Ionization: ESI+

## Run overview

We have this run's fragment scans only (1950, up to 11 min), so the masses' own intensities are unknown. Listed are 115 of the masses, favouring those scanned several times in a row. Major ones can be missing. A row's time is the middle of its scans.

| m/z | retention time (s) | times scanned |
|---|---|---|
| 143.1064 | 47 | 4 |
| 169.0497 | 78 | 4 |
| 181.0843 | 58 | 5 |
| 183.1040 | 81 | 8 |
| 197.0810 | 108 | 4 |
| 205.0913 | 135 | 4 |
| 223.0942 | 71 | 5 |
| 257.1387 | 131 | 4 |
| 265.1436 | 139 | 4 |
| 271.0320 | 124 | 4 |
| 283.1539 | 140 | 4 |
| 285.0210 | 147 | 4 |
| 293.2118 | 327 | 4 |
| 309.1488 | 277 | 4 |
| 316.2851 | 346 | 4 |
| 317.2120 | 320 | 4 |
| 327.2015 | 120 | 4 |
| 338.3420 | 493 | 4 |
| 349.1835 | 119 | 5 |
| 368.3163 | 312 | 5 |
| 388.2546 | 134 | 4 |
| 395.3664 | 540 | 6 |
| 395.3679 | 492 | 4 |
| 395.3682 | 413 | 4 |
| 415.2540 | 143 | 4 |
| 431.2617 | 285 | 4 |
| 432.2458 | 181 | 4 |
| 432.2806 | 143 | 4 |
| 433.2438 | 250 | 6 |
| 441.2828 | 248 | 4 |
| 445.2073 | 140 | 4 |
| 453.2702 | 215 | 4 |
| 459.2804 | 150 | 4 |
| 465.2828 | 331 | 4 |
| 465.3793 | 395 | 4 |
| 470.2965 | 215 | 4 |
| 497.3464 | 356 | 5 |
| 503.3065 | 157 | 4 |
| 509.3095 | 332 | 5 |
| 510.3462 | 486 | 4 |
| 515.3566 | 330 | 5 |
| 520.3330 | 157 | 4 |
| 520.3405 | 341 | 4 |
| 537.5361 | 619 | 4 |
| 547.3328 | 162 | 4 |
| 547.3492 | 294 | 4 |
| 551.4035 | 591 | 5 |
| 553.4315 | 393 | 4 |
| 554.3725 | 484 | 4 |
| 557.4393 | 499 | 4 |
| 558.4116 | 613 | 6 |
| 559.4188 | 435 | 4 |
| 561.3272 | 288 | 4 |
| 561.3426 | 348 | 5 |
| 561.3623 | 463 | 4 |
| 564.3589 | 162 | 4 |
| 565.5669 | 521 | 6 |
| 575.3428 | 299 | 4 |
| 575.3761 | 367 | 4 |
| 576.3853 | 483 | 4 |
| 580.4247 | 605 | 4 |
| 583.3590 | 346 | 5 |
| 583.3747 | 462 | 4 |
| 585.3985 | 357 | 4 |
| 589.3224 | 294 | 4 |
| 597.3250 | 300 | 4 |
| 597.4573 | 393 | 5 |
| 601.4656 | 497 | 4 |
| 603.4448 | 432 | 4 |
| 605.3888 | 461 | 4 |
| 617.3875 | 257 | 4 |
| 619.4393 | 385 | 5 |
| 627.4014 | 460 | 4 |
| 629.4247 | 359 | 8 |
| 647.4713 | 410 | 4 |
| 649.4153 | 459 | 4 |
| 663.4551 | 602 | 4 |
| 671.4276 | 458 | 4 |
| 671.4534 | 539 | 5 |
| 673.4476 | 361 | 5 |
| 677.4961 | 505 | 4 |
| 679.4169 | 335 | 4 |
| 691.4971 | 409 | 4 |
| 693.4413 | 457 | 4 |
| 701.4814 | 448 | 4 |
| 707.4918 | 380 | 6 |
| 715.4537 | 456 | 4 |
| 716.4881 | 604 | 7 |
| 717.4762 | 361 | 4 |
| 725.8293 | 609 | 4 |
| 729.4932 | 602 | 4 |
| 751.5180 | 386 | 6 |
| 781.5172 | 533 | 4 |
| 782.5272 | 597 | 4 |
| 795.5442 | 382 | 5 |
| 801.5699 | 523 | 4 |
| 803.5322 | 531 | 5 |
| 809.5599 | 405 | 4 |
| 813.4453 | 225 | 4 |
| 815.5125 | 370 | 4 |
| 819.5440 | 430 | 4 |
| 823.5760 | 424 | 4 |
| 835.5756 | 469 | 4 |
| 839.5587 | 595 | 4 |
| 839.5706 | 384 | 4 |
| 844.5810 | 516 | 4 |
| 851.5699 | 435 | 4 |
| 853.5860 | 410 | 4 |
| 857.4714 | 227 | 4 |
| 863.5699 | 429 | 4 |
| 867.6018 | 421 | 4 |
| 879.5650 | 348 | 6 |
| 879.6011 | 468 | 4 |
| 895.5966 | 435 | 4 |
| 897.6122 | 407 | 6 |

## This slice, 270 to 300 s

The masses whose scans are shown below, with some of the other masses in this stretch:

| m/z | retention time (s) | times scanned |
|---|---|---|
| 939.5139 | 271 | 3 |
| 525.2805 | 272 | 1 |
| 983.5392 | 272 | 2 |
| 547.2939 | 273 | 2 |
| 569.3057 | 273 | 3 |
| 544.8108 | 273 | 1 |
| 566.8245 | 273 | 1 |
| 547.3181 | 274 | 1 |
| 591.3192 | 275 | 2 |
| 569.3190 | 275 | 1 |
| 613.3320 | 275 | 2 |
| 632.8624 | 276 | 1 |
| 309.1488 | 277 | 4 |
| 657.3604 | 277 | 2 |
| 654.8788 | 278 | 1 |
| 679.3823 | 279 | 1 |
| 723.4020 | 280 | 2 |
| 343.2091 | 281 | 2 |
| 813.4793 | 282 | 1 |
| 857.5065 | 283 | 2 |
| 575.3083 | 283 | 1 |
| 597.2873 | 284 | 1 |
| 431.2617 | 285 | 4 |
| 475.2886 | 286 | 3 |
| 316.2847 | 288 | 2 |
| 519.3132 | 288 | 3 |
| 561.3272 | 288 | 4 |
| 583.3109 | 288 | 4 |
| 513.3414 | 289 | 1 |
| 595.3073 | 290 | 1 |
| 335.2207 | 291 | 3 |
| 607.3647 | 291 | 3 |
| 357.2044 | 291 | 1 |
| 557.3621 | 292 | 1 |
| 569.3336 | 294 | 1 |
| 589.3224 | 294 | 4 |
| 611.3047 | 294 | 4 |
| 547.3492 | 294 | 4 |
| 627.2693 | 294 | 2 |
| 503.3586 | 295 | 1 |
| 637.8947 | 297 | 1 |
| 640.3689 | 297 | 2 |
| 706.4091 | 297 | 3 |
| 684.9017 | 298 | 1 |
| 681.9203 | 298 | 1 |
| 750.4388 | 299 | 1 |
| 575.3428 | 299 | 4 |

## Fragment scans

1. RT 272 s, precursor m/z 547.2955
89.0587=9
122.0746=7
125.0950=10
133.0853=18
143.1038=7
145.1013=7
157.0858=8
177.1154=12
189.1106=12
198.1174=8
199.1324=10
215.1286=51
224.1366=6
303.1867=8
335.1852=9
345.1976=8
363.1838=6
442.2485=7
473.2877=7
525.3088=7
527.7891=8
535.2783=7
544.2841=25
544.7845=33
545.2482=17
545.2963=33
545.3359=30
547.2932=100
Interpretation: Low-mass fragments fit 157.0858 C8H13O3+, 145.1013 C11H13+. Formula: undetermined. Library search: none.

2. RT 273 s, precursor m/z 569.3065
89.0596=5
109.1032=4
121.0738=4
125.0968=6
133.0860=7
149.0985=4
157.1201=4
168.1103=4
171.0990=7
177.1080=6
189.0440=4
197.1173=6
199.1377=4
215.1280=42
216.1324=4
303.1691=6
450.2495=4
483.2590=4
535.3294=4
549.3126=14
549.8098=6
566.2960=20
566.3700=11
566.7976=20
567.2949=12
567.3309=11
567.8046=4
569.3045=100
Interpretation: Low-mass fragments fit 133.0860 C6H13O3+, 89.0596 C4H9O2+. Often a marker: 133.0860 (polyethylene glycol unit); isomers are possible. Formula: undetermined. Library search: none.

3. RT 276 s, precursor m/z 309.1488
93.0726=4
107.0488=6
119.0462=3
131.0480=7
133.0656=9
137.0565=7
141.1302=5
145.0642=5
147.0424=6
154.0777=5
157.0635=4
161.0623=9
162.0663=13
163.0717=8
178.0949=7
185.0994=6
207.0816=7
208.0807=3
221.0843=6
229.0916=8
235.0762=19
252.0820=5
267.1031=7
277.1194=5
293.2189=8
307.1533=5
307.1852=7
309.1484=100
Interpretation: Tentative composition C20H21O3+. A better scan would help confirm this.

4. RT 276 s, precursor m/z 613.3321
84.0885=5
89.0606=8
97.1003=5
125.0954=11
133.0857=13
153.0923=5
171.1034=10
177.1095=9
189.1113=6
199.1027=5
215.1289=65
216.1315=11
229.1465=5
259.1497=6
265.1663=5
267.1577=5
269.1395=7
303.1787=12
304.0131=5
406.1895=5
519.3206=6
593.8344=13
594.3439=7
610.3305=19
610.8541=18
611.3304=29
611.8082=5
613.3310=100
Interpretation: Low-mass fragments fit 133.0857 C6H13O3+, 97.1003 C7H13+. Often a marker: 133.0857 (polyethylene glycol unit); isomers are possible. Formula: undetermined. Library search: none.

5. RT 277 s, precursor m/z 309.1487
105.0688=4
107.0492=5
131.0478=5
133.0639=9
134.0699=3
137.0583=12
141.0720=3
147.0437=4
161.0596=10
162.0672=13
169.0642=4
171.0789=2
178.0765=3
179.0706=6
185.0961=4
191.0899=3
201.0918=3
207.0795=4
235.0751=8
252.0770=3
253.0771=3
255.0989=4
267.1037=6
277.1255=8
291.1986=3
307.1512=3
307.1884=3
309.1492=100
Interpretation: Likely formula C20H20O3 ([M+H]+, ion C20H21O3+).

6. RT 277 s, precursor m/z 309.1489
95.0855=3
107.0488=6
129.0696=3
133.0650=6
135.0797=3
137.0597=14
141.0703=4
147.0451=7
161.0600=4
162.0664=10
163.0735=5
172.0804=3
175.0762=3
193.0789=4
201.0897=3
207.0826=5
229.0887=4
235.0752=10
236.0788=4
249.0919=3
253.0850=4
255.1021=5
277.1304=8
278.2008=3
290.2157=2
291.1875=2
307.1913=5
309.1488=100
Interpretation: Mass differences fit C4H8 to 253.0850. Tentative composition C20H21O3+. Estimated probability 0.85.

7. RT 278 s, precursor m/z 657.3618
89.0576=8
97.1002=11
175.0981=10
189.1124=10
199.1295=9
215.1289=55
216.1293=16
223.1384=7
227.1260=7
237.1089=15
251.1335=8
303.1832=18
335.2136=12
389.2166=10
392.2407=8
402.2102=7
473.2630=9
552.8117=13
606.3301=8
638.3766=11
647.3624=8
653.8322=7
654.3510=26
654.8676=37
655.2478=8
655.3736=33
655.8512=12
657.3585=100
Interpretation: Tentative composition C35H54NaO10+. A better scan would help confirm this.

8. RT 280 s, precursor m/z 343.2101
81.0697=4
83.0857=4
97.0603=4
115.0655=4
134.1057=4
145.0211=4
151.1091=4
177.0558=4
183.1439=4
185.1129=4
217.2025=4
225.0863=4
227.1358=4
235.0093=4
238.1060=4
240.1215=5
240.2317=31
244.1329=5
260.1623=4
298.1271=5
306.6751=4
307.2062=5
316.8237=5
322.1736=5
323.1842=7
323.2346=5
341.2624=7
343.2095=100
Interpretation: Tentative composition C16H32NaO6+. This ion alone may not settle the call.

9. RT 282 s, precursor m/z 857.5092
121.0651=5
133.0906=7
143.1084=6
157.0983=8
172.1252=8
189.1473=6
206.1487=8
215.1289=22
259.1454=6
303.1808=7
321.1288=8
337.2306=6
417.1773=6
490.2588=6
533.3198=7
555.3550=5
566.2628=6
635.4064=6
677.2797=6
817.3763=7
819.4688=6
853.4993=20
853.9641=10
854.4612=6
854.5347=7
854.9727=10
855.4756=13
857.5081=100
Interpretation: Low-mass fragments fit 121.0651 C8H9O+. Formula: undetermined. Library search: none.

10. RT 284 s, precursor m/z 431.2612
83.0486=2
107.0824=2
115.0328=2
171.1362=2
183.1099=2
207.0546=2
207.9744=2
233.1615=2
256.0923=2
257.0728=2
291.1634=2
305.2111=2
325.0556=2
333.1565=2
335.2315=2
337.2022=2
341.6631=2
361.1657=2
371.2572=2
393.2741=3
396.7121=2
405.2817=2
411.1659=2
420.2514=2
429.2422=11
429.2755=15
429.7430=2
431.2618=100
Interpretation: Composition C20H40NaO8+; not identified further. This ion alone may not settle the call.

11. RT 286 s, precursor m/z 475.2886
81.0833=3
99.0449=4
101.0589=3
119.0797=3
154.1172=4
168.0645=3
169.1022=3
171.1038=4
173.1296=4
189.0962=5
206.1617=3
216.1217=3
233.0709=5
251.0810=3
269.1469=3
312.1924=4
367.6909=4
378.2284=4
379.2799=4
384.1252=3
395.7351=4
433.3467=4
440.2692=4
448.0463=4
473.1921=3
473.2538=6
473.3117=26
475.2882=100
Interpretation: Tentative composition C22H44NaO9+. This ion alone may not settle the call.

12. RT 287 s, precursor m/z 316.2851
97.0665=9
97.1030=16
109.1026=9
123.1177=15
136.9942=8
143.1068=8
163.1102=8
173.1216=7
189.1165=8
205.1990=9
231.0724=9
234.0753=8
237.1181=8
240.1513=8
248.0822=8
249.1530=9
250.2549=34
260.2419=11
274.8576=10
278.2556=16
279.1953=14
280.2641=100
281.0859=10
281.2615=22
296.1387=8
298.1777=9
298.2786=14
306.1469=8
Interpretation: Mass differences fit 2 H2O to 280.2641. Composition C18H38NO3+; not identified further.

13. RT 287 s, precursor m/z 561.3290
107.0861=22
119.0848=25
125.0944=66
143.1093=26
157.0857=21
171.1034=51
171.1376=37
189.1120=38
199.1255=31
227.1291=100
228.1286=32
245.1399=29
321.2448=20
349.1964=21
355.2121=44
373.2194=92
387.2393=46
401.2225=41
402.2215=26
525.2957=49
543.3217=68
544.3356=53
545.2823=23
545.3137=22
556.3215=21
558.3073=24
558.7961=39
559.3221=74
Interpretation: Low-mass fragments fit 171.1376 C10H19O2+, 157.0857 C8H13O3+, 119.0848 C9H11+, 107.0861 C8H11+. Formula: undetermined. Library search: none.

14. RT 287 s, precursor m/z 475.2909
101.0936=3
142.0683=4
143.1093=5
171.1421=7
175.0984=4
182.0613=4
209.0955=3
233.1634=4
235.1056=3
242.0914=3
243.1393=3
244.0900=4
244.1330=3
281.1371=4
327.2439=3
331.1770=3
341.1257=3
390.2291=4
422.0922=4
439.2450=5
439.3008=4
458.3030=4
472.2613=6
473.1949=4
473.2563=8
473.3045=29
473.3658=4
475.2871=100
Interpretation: Formula: undetermined. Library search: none.

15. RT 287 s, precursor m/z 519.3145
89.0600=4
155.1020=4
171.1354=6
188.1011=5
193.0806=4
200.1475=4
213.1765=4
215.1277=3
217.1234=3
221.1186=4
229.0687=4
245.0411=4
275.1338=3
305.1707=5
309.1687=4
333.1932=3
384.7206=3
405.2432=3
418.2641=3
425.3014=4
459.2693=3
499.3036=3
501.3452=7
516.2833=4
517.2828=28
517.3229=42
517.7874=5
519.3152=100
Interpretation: Tentative composition C24H48NaO10+. This ion alone may not settle the call.

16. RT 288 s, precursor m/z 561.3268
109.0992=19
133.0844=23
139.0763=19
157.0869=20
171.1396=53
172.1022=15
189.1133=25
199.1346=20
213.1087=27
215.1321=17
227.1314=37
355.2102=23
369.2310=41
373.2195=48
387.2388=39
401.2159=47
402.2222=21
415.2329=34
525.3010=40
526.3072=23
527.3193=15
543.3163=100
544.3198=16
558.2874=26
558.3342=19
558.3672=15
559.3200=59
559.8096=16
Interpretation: Mass differences fit H2O to 543.3163. Composition C28H49O11+; not identified further. A better scan would help confirm this.

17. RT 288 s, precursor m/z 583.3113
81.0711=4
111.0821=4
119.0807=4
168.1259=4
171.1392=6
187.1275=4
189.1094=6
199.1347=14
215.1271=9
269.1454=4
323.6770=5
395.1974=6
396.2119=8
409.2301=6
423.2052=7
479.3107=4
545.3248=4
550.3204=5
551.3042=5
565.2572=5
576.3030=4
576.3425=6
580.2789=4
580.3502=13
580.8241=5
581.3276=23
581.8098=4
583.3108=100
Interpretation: Tentative composition C28H48NaO11+. This ion alone may not settle the call.

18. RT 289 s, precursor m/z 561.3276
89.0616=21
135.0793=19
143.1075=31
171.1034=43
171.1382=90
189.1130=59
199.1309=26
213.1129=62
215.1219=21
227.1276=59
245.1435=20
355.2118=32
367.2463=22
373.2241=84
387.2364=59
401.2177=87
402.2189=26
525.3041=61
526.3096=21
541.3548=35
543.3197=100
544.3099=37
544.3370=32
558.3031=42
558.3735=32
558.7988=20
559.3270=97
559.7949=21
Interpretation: Mass differences fit 2 H2O to 525.3041. Low-mass fragments fit 171.1382 C10H19O2+. Formula: undetermined. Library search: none.

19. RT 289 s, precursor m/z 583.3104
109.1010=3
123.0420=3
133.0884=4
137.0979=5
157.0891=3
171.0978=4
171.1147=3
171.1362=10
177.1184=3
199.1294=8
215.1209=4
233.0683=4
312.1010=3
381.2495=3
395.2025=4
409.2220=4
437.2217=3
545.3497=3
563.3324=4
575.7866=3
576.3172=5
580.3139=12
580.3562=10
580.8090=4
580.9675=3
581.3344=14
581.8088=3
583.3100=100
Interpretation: Tentative composition C28H48NaO11+. This ion alone may not settle the call.

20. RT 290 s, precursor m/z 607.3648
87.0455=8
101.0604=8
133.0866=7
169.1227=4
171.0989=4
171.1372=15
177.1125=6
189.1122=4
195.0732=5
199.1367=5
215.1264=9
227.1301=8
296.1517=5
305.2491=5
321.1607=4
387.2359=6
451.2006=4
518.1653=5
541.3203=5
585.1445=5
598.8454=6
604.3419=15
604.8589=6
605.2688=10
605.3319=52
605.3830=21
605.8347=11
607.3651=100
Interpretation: Tentative composition C28H56NaO12+. This ion alone may not settle the call.

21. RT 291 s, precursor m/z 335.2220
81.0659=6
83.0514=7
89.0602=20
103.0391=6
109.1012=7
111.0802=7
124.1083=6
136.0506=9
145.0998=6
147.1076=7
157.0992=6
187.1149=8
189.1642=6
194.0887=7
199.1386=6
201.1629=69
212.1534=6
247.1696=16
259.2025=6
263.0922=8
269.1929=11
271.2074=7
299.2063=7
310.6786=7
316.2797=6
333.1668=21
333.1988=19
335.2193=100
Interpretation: Likely formula C20H30O4 ([M+H]+, ion C20H31O4+). Estimated probability 0.73.

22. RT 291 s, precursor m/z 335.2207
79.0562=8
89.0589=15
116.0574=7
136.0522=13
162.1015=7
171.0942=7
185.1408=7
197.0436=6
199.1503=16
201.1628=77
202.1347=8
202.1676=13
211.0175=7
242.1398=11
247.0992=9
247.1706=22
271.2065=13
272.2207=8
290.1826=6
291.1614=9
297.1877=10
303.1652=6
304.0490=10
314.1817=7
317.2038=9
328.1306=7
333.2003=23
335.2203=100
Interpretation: Tentative composition C20H31O4+.

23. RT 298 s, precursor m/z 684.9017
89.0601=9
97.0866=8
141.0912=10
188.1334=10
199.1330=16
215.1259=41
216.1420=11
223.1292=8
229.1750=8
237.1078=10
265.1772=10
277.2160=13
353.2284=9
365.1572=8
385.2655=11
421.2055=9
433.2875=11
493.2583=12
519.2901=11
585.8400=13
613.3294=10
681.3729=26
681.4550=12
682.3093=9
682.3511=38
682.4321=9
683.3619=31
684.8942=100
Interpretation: Low-mass fragments fit 141.0912 C8H13O2+, 89.0601 C4H9O2+. Often a marker: 89.0601 (polyethylene glycol unit); isomers are possible. Formula: undetermined. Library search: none.

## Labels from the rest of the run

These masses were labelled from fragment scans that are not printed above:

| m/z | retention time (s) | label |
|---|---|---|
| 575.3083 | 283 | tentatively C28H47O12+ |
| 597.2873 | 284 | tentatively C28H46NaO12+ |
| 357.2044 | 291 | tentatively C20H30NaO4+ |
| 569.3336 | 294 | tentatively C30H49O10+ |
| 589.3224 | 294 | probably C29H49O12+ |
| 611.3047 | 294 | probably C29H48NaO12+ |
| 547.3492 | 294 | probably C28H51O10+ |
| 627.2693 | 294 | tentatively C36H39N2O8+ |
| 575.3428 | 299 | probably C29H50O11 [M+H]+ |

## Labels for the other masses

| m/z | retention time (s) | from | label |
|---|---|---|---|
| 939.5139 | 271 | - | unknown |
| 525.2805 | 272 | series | likely an ethoxylated polymer, in a series 44.026 Da apart in neutral mass |
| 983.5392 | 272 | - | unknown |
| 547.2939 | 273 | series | likely an ethoxylated polymer, in a series 44.026 Da apart in neutral mass |
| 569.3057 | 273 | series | likely an ethoxylated polymer, in a series 44.026 Da apart in neutral mass |
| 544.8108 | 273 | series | likely an ethoxylated polymer, in a series 44.026 Da apart in neutral mass |
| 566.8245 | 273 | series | likely an ethoxylated polymer, in a series 44.026 Da apart in neutral mass |
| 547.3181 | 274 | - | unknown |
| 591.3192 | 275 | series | likely an ethoxylated polymer, in a series 44.026 Da apart in neutral mass |
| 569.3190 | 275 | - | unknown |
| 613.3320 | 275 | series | likely an ethoxylated polymer, in a series 44.026 Da apart in neutral mass |
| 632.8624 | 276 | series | likely an ethoxylated polymer, in a series 44.026 Da apart in neutral mass |
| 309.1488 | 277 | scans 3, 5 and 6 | probably C20H20O3 [M+H]+ |
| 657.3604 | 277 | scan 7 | tentatively C35H54NaO10+ |
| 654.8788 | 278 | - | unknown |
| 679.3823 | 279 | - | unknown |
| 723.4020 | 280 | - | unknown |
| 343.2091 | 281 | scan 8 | tentatively C16H32NaO6+, in a PEG-type series, so probably a contaminant |
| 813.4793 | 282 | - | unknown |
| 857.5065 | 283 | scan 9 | unknown |
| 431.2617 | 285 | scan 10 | probably C20H40NaO8+, in a PEG-type series, so probably a contaminant |
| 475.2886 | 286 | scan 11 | tentatively C22H44NaO9+, in a PEG-type series, so probably a contaminant |
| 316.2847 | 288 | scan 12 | probably C18H38NO3+ |
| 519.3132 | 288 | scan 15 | tentatively C24H48NaO10+, in a PEG-type series, so probably a contaminant |
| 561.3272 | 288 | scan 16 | probably C28H49O11+ |
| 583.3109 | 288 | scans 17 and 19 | tentatively C28H48NaO11+ |
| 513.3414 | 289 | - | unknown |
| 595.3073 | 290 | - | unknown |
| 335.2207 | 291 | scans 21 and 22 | probably C20H30O4 [M+H]+ |
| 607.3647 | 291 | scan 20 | tentatively C28H56NaO12+ |
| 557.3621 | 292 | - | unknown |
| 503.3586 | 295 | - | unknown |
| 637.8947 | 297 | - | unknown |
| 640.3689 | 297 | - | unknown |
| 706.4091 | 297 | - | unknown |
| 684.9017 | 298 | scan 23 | unknown |
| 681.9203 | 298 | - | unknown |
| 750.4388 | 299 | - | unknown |